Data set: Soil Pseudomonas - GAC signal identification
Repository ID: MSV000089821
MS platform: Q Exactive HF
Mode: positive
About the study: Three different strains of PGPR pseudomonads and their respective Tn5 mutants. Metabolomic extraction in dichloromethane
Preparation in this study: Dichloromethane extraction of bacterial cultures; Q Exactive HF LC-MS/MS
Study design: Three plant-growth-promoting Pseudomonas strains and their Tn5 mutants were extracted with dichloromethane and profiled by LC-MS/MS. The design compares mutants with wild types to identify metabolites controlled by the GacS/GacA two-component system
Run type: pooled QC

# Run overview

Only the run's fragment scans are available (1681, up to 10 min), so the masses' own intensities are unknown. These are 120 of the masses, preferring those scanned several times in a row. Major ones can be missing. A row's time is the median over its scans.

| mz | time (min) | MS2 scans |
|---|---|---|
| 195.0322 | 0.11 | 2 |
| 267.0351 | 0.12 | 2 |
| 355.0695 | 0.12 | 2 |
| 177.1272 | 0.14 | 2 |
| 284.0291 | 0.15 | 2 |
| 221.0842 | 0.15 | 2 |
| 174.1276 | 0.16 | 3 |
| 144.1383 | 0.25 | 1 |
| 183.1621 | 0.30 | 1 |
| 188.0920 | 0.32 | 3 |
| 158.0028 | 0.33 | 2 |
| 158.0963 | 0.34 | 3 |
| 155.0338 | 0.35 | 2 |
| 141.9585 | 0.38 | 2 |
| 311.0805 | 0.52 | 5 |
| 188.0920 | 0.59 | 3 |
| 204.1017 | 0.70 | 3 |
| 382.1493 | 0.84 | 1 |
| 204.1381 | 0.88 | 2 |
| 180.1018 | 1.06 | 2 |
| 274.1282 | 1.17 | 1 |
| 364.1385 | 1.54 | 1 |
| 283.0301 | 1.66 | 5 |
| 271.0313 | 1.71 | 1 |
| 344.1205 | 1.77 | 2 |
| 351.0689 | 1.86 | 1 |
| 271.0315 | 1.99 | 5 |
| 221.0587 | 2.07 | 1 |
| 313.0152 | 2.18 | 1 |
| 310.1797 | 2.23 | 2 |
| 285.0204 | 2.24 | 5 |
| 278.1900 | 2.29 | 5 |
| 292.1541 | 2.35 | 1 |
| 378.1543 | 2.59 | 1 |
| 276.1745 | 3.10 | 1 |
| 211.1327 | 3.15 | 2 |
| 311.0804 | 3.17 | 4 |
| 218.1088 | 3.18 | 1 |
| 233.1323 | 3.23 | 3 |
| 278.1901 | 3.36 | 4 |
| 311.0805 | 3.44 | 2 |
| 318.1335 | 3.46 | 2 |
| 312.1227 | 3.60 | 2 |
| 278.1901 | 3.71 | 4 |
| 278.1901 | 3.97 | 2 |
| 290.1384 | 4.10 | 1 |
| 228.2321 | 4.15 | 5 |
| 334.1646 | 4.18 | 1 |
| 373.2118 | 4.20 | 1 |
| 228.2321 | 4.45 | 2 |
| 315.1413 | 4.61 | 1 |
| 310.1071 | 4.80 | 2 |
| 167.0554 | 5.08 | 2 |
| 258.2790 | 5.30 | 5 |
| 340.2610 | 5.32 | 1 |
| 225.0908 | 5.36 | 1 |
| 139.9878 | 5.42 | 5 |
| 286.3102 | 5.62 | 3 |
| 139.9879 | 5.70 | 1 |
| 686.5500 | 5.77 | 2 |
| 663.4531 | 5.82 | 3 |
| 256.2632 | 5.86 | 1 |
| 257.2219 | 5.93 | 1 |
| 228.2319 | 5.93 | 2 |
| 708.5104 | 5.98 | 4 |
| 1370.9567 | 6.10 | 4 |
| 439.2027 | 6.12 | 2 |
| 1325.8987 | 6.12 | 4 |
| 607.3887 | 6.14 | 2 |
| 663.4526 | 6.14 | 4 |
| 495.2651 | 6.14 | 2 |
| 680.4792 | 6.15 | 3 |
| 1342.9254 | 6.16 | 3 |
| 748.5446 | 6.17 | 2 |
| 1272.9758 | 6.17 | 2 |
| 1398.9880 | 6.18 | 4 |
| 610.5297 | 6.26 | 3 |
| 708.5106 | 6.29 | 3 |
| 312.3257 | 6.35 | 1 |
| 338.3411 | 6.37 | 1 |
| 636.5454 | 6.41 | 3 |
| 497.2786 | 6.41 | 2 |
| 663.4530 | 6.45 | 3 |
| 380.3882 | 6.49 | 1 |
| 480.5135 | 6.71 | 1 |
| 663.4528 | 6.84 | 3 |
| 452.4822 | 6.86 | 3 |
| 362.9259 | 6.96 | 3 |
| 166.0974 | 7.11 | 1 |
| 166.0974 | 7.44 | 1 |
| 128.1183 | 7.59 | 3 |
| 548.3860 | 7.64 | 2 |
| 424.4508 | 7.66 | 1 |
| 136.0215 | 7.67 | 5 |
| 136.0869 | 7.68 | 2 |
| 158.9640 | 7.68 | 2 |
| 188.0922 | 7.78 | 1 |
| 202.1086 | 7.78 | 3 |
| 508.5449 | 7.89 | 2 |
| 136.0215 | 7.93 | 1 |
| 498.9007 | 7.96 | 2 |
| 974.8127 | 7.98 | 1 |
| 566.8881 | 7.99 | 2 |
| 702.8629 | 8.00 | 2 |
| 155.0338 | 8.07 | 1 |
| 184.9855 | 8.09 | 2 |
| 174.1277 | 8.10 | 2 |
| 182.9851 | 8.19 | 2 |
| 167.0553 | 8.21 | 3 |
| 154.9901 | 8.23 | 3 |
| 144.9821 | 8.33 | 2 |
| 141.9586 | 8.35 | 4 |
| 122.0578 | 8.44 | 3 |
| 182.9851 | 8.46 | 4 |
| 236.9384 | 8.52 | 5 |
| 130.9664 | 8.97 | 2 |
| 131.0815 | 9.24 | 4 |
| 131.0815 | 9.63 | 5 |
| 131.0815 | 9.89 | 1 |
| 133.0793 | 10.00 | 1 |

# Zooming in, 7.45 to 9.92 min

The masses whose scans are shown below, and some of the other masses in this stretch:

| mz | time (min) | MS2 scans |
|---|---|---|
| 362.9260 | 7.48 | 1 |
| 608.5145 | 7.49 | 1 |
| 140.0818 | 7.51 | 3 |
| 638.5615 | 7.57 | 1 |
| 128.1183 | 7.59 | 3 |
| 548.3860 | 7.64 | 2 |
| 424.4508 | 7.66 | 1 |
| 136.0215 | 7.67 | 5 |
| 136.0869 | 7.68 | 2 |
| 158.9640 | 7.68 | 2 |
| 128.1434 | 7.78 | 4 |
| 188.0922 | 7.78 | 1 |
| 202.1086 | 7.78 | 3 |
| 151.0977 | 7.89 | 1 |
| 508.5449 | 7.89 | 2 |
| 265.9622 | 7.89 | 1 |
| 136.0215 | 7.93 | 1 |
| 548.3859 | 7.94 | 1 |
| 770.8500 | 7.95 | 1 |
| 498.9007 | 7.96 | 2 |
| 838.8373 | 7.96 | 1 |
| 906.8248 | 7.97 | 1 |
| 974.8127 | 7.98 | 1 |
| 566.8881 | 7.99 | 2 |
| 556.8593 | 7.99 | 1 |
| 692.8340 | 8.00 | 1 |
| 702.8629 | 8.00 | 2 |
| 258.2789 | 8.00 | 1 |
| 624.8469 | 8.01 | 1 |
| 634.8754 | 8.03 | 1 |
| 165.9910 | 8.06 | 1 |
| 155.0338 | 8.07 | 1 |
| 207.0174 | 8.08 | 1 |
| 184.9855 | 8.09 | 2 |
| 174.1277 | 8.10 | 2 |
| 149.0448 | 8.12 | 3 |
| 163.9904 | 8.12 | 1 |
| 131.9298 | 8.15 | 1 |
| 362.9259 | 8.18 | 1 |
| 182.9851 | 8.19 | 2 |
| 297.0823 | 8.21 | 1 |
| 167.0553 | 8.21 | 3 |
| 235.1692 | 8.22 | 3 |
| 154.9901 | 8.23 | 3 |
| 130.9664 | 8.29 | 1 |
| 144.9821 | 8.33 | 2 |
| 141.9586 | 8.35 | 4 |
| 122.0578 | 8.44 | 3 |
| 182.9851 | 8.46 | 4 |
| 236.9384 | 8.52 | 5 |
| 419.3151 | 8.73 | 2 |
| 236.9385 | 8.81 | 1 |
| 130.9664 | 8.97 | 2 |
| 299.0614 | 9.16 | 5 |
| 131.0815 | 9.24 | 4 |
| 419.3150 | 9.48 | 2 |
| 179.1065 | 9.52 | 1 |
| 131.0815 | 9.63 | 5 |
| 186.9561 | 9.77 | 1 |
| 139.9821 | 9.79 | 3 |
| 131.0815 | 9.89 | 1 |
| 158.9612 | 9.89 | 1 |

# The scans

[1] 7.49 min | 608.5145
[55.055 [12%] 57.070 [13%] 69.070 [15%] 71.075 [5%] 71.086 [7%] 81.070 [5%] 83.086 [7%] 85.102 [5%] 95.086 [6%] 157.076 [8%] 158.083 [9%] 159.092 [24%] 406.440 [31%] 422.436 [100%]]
Candidate ion formulas, none certain: C39H66N3O2+ 0.73. If C39H66N3O2+: fragment formulas: 422.436 C28H56NO+, 406.440 C28H56N+, 159.092 C10H11N2+, 157.076 C10H9N2+, 95.086 C7H11+, 85.102 C6H13+, 83.086 C6H11+, 81.070 C6H9+, 71.086 C5H11+, 69.070 C5H9+, 57.070 C4H9+, 55.055 C4H7+.

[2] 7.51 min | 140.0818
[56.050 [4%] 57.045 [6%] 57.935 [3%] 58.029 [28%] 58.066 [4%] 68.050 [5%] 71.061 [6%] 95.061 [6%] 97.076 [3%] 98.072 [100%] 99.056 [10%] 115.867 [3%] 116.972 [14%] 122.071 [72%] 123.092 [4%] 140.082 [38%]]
Ion C6H10N3O+, likely [M+H]+ of C6H9N3O; structure open. Confidence 0.84.
Peaks:
140.082: C6H10N3O+ (precursor)
122.071: C6H8N3+ (H2O lost)
99.056: C4H7N2O+ (C2H3N lost)
98.072: C4H8N3+ (C2H2O lost)
95.061: C5H7N2+ (CH3NO lost)
71.061: C3H7N2+ (C3H3NO lost)
68.050: C4H6N+ (C2H4N2O lost)
58.029: C2H4NO+ (C4H6N2 lost)
57.045: C2H5N2+ (C4H5NO lost)

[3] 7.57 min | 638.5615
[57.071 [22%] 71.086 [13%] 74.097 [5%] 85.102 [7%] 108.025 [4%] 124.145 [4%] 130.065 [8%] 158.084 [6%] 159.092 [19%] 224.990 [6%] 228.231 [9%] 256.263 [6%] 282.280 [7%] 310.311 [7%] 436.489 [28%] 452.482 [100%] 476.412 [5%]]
Candidate ion formulas, none certain: C41H72N3O2+ 0.47. By mass alone: 159.092 C10H11N2+, 130.065 C9H8N+, 74.097 C4H12N+. Possible markers: 159.092 (tryptophan immonium).

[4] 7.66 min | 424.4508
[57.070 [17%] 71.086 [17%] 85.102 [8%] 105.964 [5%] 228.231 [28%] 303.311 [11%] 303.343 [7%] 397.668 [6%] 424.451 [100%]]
Best ion formula, uncertain: C28H58NO+. A better scan would help confirm this.

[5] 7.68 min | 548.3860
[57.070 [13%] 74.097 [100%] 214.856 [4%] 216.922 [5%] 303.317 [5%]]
Candidate ion formulas, none certain: C32H55NO4P+ 0.19. By mass alone: 74.097 C4H12N+, 57.070 C4H9+.

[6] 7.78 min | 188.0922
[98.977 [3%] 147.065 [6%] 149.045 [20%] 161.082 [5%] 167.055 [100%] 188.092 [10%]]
Likely siloxane background ion. Confidence 0.95.

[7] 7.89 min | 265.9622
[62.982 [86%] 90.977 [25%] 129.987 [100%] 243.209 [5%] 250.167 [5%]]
Likely inorganic or metal-containing ion. Confidence 0.80.

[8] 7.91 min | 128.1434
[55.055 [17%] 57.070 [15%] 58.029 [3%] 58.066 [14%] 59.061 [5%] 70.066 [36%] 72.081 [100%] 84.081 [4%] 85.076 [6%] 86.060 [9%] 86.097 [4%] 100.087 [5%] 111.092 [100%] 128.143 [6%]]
Ion C8H18N+, likely [M+H]+ of C8H17N; structure open. Confidence 0.92. Likely class: Organonitrogen compounds.
Peaks:
128.143: C8H18N+ (precursor)
84.081: C5H10N+ (C3H8 lost)
72.081: C4H10N+ (C4H8 lost)
70.066: C4H8N+ (C4H10 lost)
58.066: C3H8N+ (C5H10 lost)
57.070: C4H9+ (C4H9N lost)
55.055: C4H7+ (C4H11N lost)

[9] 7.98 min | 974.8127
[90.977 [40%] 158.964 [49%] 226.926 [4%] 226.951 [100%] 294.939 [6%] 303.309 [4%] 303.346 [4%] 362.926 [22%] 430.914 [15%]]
Likely salt cluster ion. Confidence 0.88.

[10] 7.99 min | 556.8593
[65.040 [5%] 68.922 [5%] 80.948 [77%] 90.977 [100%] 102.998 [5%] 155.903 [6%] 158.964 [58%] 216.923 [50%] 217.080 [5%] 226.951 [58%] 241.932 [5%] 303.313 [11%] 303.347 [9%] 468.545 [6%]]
Likely inorganic or metal-containing ion. Confidence 0.80.

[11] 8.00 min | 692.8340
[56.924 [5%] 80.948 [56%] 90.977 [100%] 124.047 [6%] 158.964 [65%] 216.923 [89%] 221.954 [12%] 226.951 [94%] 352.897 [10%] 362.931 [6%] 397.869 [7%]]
Likely inorganic or metal-containing ion. Confidence 0.80.

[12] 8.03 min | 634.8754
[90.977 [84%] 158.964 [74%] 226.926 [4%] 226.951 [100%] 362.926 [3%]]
Likely salt cluster ion. Confidence 0.80.

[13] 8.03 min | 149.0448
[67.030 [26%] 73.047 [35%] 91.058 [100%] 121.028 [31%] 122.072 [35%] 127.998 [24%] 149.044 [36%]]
By mass alone: 67.030 C3H3N2+.

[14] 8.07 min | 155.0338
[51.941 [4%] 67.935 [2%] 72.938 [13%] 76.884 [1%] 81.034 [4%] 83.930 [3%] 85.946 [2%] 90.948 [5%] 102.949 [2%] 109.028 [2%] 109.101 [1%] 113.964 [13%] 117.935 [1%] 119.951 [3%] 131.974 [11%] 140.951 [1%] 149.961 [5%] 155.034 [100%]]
Ion C7H7O4+, likely [M+H]+ of C7H6O4; structure open.

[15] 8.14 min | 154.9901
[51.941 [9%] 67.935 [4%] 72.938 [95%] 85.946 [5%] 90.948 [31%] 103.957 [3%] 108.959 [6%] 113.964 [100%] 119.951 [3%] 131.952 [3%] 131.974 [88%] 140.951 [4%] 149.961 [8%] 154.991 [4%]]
Likely inorganic or metal-containing ion. Confidence 0.80.

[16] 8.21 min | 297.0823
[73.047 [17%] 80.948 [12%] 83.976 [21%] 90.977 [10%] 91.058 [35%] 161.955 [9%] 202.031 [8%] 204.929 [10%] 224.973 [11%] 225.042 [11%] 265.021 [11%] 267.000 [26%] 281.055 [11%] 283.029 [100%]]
Reads as iron adduct ion (FeC10H25O4S+). Confidence 0.68.

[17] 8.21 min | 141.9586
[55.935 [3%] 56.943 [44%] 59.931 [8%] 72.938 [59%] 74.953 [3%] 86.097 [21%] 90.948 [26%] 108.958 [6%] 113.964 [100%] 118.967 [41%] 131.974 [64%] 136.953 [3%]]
Likely inorganic or metal-containing ion. Confidence 0.80.

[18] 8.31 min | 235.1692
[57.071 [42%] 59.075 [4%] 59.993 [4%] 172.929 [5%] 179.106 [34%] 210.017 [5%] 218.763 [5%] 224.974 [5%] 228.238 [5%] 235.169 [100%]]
[M+H]+ of C15H22O2; best candidate, uncertain: 3,5-Ditert-butyl-4-hydroxybenzaldehyde, CC(C)(C)c1cc(C=O)cc(C(C)(C)C)c1O. Confidence 0.52.
Structure candidates for C15H22O2 [M+H]+, most likely first:
3,5-Ditert-butyl-4-hydroxybenzaldehyde, CC(C)(C)c1cc(C=O)cc(C(C)(C)C)c1O 0.52
3,5-Di-tert-butylsalicylaldehyde, CC(C)(C)c1cc(C=O)c(O)c(C(C)(C)C)c1 0.04
none of these 0.44
Peaks:
235.169: C15H23O2+ (precursor)
179.106: C11H15O2+ (C4H8 lost)
57.071: C4H9+

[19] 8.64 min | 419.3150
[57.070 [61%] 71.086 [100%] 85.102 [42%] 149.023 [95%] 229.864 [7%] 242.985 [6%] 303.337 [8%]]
Ion C26H43O4+, likely [M+H]+ of C26H42O4; structure open. Confidence 0.98. Likely class: Benzene and substituted derivatives.
Peaks:
149.023: C8H5O3+
85.102: C6H13+
71.086: C5H11+
57.070: C4H9+

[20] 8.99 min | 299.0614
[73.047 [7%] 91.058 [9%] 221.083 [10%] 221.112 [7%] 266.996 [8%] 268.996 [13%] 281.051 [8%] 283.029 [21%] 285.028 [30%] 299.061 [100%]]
Likely metal adduct ion. Confidence 0.52.

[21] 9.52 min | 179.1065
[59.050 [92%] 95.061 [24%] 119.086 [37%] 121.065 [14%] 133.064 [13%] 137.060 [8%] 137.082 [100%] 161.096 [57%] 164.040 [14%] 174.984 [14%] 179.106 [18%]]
Ion C11H15O2+, likely [M+H]+ of C11H14O2; structure open. Confidence 0.93.
Structure candidates for C11H14O2 [M+H]+, most likely first:
1-[4-(2-hydroxypropan-2-yl)phenyl]ethanone, CC(=O)c1ccc(C(C)(C)O)cc1 0.09
1-[3-(2-hydroxypropan-2-yl)phenyl]ethanone, CC(=O)c1cccc(C(C)(C)O)c1 0.03
none of these 0.88
Peaks:
179.106: C11H15O2+ (precursor)
161.096: C11H13O+ (H2O lost)
137.060: C8H9O2+ (C3H6 lost)
133.064: C9H9O+ (C2H6O lost)
121.065: C8H9O+ (C3H6O lost)
119.086: C9H11+ (C2H4O2 lost)
59.050: C3H7O+

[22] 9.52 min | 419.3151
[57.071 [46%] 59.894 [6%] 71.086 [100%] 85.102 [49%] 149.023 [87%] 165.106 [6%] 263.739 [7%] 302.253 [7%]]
Ion C26H43O4+, likely [M+H]+ of C26H42O4; structure open. Confidence 0.97.
Peaks:
149.023: C8H5O3+
85.102: C6H13+
71.086: C5H11+
57.071: C4H9+

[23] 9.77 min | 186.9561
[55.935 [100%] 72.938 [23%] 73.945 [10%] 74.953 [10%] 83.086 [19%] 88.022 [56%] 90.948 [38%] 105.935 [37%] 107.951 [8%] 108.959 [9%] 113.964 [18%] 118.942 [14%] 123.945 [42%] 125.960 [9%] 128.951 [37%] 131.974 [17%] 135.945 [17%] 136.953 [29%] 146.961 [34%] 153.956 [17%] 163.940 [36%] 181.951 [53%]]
Likely inorganic or metal-containing ion. Confidence 0.80.

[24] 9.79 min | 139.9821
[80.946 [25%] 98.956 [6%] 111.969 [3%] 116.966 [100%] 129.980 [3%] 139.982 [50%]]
Likely inorganic or metal-containing ion. Confidence 0.80.

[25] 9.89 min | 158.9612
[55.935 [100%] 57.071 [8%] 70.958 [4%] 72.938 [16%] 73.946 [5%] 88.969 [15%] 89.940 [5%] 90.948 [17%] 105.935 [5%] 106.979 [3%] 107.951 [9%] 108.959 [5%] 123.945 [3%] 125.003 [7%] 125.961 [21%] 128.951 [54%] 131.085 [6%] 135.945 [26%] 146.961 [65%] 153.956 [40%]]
Likely inorganic or metal-containing ion. Confidence 0.80.

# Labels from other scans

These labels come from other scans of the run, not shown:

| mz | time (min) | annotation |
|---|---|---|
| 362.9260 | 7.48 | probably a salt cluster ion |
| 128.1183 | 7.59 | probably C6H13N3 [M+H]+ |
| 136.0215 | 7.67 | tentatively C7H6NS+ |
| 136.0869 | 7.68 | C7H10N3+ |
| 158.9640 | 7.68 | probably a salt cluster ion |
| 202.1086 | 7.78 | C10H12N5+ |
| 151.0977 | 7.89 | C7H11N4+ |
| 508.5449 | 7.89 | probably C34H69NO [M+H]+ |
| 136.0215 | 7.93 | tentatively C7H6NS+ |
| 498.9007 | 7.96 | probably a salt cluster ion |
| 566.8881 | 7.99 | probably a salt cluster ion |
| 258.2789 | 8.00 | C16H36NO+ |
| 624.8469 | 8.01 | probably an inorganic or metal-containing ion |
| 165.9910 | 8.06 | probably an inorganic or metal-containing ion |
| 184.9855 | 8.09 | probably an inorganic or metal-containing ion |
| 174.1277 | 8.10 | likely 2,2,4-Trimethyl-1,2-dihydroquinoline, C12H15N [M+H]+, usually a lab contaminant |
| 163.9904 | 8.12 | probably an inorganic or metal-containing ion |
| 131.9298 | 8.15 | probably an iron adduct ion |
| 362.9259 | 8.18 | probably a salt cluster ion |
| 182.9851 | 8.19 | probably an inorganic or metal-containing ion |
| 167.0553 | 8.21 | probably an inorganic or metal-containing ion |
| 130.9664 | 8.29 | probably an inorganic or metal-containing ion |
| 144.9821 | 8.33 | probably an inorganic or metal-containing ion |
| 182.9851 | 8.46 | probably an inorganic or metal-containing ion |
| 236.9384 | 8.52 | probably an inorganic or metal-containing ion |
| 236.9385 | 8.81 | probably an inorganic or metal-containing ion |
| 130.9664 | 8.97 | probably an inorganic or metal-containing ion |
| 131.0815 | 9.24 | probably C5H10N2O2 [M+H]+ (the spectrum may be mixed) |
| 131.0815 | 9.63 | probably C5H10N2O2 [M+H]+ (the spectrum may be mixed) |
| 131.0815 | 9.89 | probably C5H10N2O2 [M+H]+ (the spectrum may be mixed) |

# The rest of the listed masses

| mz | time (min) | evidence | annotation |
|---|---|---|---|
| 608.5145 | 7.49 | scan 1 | unknown |
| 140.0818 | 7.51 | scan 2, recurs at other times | probably C6H9N3O [M+H]+ (perhaps background, or a peak's tail) |
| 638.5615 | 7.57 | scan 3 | unknown |
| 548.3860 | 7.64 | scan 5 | unknown |
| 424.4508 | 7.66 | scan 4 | tentatively C28H58NO+ |
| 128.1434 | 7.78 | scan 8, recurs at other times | probably C8H17N [M+H]+ (perhaps background, or a peak's tail) |
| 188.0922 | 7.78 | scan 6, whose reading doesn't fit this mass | unknown |
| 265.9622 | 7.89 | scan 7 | probably an inorganic or metal-containing ion |
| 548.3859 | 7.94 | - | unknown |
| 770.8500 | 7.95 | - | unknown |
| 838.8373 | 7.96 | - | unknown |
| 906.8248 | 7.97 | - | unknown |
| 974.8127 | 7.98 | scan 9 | probably a salt cluster ion |
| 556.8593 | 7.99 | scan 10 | probably an inorganic or metal-containing ion |
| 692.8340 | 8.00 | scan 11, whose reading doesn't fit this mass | unknown |
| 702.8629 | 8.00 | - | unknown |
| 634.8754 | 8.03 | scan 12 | probably a salt cluster ion |
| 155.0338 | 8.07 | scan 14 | probably C7H6O4 [M+H]+ |
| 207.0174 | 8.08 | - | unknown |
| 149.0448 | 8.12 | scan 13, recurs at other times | unknown (perhaps background, or a peak's tail) |
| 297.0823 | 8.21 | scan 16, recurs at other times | probably an iron adduct ion (perhaps background, or a peak's tail) |
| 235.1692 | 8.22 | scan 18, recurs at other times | tentatively 3,5-Ditert-butyl-4-hydroxybenzaldehyde, C15H22O2 [M+H]+, usually a lab contaminant (perhaps background, or a peak's tail) |
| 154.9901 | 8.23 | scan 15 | probably an inorganic or metal-containing ion |
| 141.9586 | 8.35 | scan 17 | probably an inorganic or metal-containing ion |
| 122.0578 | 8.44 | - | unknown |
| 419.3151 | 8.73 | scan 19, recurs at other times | probably C26H42O4 [M+H]+ (perhaps background, or a peak's tail) |
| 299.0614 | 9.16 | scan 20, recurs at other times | probably a metal adduct ion (perhaps background, or a peak's tail) |
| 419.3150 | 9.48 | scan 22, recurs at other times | probably C26H42O4 [M+H]+ (perhaps background, or a peak's tail) |
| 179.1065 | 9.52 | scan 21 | probably C11H14O2 [M+H]+ |
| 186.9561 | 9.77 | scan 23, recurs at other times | probably an inorganic or metal-containing ion (perhaps background, or a peak's tail) |
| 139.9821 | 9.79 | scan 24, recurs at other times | probably an inorganic or metal-containing ion (perhaps background, or a peak's tail) |
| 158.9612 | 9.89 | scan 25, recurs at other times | probably an inorganic or metal-containing ion (perhaps background, or a peak's tail) |